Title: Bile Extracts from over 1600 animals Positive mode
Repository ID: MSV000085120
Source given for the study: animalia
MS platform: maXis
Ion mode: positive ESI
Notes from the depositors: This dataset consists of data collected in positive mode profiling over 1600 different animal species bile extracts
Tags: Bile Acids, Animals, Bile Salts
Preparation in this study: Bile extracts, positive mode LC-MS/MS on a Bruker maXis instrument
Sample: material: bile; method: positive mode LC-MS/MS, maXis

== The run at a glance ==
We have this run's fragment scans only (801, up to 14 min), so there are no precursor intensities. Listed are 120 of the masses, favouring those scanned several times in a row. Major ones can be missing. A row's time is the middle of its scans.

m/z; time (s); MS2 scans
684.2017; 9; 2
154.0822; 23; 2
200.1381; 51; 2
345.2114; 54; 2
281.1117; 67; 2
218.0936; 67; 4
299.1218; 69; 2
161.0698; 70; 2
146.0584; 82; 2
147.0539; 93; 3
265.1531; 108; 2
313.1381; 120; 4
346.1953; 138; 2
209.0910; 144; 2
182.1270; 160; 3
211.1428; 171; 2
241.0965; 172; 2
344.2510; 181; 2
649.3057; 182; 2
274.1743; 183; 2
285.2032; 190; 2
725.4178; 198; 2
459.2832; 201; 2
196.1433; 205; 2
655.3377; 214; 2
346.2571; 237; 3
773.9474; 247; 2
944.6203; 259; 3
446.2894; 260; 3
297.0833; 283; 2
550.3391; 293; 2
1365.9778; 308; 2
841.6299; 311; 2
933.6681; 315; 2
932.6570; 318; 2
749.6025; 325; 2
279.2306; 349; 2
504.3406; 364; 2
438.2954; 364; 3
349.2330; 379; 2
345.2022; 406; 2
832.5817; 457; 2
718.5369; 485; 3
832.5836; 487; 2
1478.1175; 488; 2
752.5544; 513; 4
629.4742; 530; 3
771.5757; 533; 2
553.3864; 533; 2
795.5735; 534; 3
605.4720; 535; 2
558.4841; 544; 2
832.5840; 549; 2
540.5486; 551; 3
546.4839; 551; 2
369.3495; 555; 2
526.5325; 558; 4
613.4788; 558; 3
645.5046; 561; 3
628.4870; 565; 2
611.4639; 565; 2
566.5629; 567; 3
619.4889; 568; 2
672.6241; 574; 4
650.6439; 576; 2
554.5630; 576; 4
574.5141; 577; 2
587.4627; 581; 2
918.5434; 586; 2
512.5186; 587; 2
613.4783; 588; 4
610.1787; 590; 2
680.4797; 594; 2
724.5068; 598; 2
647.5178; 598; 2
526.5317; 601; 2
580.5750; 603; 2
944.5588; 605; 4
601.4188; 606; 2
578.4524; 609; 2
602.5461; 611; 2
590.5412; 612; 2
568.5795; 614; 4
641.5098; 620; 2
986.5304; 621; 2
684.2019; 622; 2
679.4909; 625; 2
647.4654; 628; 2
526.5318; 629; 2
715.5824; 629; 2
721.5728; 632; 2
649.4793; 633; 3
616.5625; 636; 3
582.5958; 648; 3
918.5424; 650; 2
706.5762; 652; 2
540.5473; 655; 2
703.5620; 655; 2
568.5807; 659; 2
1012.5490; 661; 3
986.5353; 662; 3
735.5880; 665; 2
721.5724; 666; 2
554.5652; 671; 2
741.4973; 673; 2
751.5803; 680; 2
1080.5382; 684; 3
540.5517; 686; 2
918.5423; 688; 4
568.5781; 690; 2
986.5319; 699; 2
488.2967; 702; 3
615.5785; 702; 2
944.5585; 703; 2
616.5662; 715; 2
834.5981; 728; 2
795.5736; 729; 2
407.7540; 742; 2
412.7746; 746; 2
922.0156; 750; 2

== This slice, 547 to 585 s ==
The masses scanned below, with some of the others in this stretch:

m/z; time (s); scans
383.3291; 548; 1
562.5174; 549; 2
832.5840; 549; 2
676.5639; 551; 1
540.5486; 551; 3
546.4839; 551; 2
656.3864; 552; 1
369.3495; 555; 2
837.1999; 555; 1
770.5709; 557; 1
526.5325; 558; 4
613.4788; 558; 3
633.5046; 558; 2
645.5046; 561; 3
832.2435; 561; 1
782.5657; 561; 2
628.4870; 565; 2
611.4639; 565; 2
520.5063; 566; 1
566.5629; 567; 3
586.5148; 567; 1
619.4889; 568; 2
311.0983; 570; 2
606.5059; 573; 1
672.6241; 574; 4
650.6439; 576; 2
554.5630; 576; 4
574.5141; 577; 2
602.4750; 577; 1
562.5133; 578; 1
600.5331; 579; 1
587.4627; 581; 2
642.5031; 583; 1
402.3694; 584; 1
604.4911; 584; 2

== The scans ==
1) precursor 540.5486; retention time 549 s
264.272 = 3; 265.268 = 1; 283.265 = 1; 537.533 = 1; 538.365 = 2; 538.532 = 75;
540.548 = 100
Likely inorganic or metal-containing ion. This scan alone may not settle the call.

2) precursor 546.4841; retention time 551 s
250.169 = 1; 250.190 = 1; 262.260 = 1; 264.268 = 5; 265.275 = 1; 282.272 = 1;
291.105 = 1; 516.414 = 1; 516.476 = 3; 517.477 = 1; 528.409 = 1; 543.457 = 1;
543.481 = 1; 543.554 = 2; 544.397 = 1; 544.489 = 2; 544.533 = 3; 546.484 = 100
Best ion formula, uncertain: C35H64NO3+. This scan alone may not settle the call.

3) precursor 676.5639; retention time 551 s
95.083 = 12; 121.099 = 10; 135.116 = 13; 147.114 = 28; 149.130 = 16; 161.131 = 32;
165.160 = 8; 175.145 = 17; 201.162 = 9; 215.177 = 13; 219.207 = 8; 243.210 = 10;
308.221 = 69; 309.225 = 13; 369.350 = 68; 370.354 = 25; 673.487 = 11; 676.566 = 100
Best ion formula, uncertain: C40H79KNO4+. Another ion of the same compound would help confirm this.

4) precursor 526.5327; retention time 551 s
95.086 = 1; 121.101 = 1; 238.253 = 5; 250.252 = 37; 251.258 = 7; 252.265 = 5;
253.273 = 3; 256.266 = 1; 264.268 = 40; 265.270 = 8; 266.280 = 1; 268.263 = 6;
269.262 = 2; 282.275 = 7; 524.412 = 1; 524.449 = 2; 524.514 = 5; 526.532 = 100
Ranked ion formulas (unconfirmed): C37H68N+, score 0.73. If C37H68N+: assigned product ions: 264.268 C18H34N+, 252.265 C17H34N+, 250.252 C17H32N+, 238.253 C16H32N+. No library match.

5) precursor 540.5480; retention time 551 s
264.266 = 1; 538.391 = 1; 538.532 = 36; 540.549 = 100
Likely inorganic or metal-containing ion. This scan alone may not settle the call.

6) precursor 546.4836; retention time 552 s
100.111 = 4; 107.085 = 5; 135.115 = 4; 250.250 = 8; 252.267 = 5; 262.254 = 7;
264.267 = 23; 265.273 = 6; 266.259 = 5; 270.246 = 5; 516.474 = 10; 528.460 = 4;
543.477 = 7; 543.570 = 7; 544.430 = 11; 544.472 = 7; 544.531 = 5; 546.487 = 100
Best ion formula, uncertain: C35H64NO3+. This scan alone may not settle the call.

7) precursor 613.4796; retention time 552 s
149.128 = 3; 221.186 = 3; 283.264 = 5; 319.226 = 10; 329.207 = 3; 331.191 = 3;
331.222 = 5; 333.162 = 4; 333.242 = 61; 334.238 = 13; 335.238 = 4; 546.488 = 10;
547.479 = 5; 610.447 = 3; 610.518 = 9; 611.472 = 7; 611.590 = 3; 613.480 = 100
Best ion formula, uncertain: C39H65O5+.
Assigned peaks:
  m/z 283.264 C18H35O2+
  m/z 319.226 C20H31O3+
  m/z 329.207 C21H29O3+
  m/z 331.191 C20H27O4+
  m/z 331.222 C21H31O3+
  m/z 333.242 C21H33O3+
  m/z 335.238 C24H31O+
  m/z 613.480 C39H65O5+ (precursor)

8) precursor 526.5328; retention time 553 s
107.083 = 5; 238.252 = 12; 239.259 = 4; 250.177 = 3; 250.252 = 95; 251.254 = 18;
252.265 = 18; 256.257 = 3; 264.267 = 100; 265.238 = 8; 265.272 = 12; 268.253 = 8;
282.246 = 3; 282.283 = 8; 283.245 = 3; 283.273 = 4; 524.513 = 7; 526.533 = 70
Ranked ion formulas (unconfirmed): C37H68N+, score 0.74. If C37H68N+: assigned product ions: 264.267 C18H34N+, 252.265 C17H34N+, 250.252 C17H32N+, 238.252 C16H32N+. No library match.

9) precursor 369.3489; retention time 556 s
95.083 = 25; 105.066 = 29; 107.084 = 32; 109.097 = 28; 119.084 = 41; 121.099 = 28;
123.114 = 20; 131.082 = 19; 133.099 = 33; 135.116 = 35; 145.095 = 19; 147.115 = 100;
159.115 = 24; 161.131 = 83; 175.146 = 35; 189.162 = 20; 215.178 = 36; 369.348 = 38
Ion formula C27H45+; adduct and structure open. This scan alone may not settle the call.
Assigned peaks:
  m/z 107.084 C8H11+
  m/z 119.084 C9H11+
  m/z 121.099 C9H13+
  m/z 135.116 C10H15+
  m/z 147.115 C11H15+
  m/z 159.115 C12H15+
  m/z 161.131 C12H17+
  m/z 175.146 C13H19+ (C14H26 lost)
  m/z 189.162 C14H21+ (C13H24 lost)
  m/z 215.178 C16H23+ (C11H22 lost)
  m/z 369.348 C27H45+ (precursor)

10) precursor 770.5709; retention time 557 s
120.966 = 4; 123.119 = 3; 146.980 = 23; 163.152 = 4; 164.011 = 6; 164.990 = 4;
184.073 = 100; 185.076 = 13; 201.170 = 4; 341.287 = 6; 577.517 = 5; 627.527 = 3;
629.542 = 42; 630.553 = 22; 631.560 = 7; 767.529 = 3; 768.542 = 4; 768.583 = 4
Ion formula C43H81NO8P+; adduct and structure open. Likely class: Glycerophospholipids.
Assigned peaks:
  m/z 164.011 C4H7NO4P+
  m/z 577.517 C37H69O4+ (C6H12NO4P lost)
  m/z 630.553 C37H77NO4P+ (C6H4O4 lost)

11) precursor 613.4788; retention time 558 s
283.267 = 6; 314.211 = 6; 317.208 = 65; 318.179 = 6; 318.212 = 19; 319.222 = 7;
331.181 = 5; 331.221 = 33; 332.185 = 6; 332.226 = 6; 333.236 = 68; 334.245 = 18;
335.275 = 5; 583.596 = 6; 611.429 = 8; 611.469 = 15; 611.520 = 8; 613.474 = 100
Best ion formula, uncertain: C39H65O5+. This scan alone may not settle the call.

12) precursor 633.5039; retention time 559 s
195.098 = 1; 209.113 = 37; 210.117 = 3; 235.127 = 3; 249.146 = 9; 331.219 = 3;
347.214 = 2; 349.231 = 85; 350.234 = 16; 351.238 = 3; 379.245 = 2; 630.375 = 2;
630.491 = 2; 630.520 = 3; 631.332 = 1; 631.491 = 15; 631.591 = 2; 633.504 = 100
Best ion formula, uncertain: C39H69O6+. This scan alone may not settle the call. Much of the strong signal is not assigned to this ion.

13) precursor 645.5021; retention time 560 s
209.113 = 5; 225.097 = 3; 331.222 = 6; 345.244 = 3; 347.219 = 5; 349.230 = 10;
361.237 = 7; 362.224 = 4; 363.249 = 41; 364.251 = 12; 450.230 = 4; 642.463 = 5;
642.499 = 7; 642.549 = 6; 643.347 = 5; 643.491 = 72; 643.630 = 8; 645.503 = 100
Best ion formula, uncertain: C38H70NaO6+. This scan alone may not settle the call.

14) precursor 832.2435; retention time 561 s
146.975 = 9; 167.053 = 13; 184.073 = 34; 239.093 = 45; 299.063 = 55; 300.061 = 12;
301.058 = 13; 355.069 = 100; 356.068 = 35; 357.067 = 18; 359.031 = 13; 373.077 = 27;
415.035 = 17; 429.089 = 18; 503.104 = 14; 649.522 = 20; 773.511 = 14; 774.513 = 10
Likely siloxane background ion.

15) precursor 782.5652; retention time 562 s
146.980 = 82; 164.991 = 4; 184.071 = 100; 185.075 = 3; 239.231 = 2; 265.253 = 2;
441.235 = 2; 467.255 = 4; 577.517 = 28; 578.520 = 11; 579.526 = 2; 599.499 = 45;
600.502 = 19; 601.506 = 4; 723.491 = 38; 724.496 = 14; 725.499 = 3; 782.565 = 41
Ion formula C42H82NNaO8P+; adduct and structure open.
Assigned peaks:
  m/z 146.980 C2H5NaO4P+
  m/z 164.991 C2H7NaO5P+
  m/z 467.255 C23H41NaO6P+
  m/z 723.491 C39H73NaO8P+ (C3H9N lost)
  m/z 782.565 C42H82NNaO8P+ (precursor)

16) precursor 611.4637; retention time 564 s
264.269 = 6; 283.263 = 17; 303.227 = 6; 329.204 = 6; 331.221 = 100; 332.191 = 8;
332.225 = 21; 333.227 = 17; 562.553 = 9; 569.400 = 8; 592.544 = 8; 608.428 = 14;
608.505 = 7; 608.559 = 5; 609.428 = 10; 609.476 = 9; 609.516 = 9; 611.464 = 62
Ion C37H64NaO5+, likely [M+Na]+ of C37H64O5; structure open. This scan alone may not settle the call.
Assigned peaks:
  m/z 283.263 C18H35O2+
  m/z 303.227 C18H32NaO2+
  m/z 329.204 C19H30NaO3+
  m/z 331.221 C19H32NaO3+
  m/z 611.464 C37H64NaO5+ (precursor)

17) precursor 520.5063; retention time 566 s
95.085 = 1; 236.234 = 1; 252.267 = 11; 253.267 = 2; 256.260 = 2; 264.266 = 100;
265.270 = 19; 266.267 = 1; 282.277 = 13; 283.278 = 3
Cer 18:1;O2/16:0, C34H67NO3, [M+H-H2O]+; ceramide by its class-specific fragments.
Assigned peaks:
  m/z 252.267 C17H34N+
  m/z 264.266 C18H34N+
  m/z 282.277 C18H36NO+

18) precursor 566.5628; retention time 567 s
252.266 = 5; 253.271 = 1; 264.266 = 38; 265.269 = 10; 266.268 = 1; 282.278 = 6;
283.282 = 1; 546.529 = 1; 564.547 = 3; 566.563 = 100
Ranked ion formulas (unconfirmed): C40H72N+, score 0.53. If C40H72N+: peaks explained: 264.266 C18H34N+, 252.266 C17H34N+. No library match.

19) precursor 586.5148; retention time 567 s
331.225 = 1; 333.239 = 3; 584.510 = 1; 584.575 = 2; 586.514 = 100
Best ion formula, uncertain: C38H68NO3+. This scan alone may not settle the call.

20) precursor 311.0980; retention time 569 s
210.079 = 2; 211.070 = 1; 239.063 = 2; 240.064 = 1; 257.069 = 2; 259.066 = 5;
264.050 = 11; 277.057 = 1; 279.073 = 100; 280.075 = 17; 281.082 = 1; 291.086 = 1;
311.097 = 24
[M+H]+ of C15H13F3N2O2; best candidate, uncertain: COC(=O)c1cccnc1Nc1cccc(C(F)(F)F)c1C.
Candidates for C15H13F3N2O2 [M+H]+, with the chance of each:
  COC(=O)c1cccnc1Nc1cccc(C(F)(F)F)c1C: 0.70
  not listed: 0.30
Assigned peaks:
  m/z 279.073 C14H10F3N2O+ (CH4O lost)
  m/z 311.097 C15H14F3N2O2+ (precursor)

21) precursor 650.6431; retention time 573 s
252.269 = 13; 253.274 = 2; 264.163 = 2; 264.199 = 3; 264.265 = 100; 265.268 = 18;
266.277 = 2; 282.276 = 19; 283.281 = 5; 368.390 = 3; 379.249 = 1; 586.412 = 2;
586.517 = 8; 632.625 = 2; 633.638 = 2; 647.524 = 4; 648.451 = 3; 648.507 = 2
[M+H]+ of Cer 18:1;O2/24:0, C42H83NO3 (rule-based lipid annotation).
Assigned peaks:
  m/z 252.269 C17H34N+
  m/z 264.265 C18H34N+
  m/z 282.276 C18H36NO+

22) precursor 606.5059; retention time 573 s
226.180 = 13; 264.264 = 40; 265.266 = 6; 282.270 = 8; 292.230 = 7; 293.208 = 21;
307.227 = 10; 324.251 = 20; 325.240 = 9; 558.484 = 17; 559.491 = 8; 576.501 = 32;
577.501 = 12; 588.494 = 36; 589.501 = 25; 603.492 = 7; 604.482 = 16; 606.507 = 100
Best ion formula, uncertain: C37H68NO5+.
Assigned peaks:
  m/z 226.180 C13H24NO2+
  m/z 293.208 C18H29O3+
  m/z 324.251 C19H34NO3+
  m/z 558.484 C36H64NO3+ (CH4O2 lost)
  m/z 588.494 C37H66NO4+ (H2O lost)
  m/z 606.507 C37H68NO5+ (precursor)

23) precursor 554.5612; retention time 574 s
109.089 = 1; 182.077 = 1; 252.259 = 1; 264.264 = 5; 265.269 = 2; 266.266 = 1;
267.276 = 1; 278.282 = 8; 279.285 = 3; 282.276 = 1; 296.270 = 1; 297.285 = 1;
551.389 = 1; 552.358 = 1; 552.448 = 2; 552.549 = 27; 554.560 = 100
Ranked ion formulas (unconfirmed): C39H72N+, score 0.16. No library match.

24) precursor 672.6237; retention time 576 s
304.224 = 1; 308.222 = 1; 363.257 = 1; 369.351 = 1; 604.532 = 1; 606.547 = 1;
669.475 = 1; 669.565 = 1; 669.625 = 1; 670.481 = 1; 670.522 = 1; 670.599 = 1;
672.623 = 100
Appears at about the same time as scan 21, and the two masses fit one molecule, C42H83NO3, as [M+H]+ there and [M+Na]+ here. Going by this scan only: Likely inorganic or metal-containing ion. This scan alone may not settle the call.

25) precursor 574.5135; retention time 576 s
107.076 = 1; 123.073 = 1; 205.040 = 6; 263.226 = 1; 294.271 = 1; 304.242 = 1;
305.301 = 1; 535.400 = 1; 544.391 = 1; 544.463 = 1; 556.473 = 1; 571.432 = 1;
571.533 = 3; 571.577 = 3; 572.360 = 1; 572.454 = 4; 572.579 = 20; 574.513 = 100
Best ion formula, uncertain: C35H69NNaO3+. Another ion of the same compound would help confirm this.

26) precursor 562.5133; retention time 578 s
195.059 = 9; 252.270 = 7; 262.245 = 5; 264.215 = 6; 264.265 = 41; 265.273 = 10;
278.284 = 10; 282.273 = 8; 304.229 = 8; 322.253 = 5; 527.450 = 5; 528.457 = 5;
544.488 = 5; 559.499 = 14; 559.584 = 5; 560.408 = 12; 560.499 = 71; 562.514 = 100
Best ion formula, uncertain: C36H68NO3+. This scan alone may not settle the call.

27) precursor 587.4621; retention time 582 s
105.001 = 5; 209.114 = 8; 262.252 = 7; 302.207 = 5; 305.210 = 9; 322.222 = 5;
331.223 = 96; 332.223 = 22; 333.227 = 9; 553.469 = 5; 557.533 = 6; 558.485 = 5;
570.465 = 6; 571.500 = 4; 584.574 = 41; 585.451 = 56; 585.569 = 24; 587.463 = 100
Best ion formula, uncertain: C35H64NaO5+. This scan alone may not settle the call.

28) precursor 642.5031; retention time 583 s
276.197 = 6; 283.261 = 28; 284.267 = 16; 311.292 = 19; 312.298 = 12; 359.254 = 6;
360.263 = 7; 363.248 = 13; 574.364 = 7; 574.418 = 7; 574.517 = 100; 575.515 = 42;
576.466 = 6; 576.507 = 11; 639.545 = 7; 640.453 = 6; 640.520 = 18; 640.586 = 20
Likely inorganic or metal-containing ion. This scan alone may not settle the call.

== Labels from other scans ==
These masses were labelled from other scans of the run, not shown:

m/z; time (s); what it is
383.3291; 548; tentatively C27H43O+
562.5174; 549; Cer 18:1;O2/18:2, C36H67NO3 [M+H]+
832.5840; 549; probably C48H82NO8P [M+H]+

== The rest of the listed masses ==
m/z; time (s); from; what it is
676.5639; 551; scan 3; tentatively C40H79KNO4+
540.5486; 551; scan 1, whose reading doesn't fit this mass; unassigned
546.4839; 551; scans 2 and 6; tentatively C35H64NO3+
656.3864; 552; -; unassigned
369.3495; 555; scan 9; probably C27H45+
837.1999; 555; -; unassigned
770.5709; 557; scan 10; C43H81NO8P+
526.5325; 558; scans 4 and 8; unassigned
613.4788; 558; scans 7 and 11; tentatively C39H65O5+
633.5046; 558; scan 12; tentatively C39H69O6+ (the spectrum may be mixed)
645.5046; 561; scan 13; tentatively C38H70NaO6+
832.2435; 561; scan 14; probably a siloxane background ion
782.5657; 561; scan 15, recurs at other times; C42H82NNaO8P+ (perhaps background, or a peak's tail)
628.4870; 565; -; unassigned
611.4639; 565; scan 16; probably C37H64O5 [M+Na]+
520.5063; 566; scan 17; Cer 18:1;O2/16:0, C34H67NO3 [M+H-H2O]+
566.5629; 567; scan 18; unassigned
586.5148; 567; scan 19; tentatively C38H68NO3+
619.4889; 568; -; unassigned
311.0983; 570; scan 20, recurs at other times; tentatively COC(=O)c1cccnc1Nc1cccc(C(F)(F)F)c1C, C15H13F3N2O2 [M+H]+ (perhaps background, or a peak's tail)
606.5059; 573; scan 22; tentatively C37H68NO5+
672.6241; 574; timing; probably [M+Na]+ of the molecule that gives 650.6439 (Cer 18:1;O2/24:0)
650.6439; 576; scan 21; Cer 18:1;O2/24:0, C42H83NO3 [M+H]+
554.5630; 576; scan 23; unassigned
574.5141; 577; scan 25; tentatively C35H69NNaO3+
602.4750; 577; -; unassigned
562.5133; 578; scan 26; tentatively C36H68NO3+
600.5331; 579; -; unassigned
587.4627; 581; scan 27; tentatively C35H64NaO5+
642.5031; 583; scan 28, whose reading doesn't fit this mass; unassigned
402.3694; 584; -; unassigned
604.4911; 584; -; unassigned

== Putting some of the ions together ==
- At 576 s, 2 masses probably come from one molecule, Cer 18:1;O2/24:0 (C42H83NO3): 650.6439 [M+H]+ and 672.6241 [M+Na]+.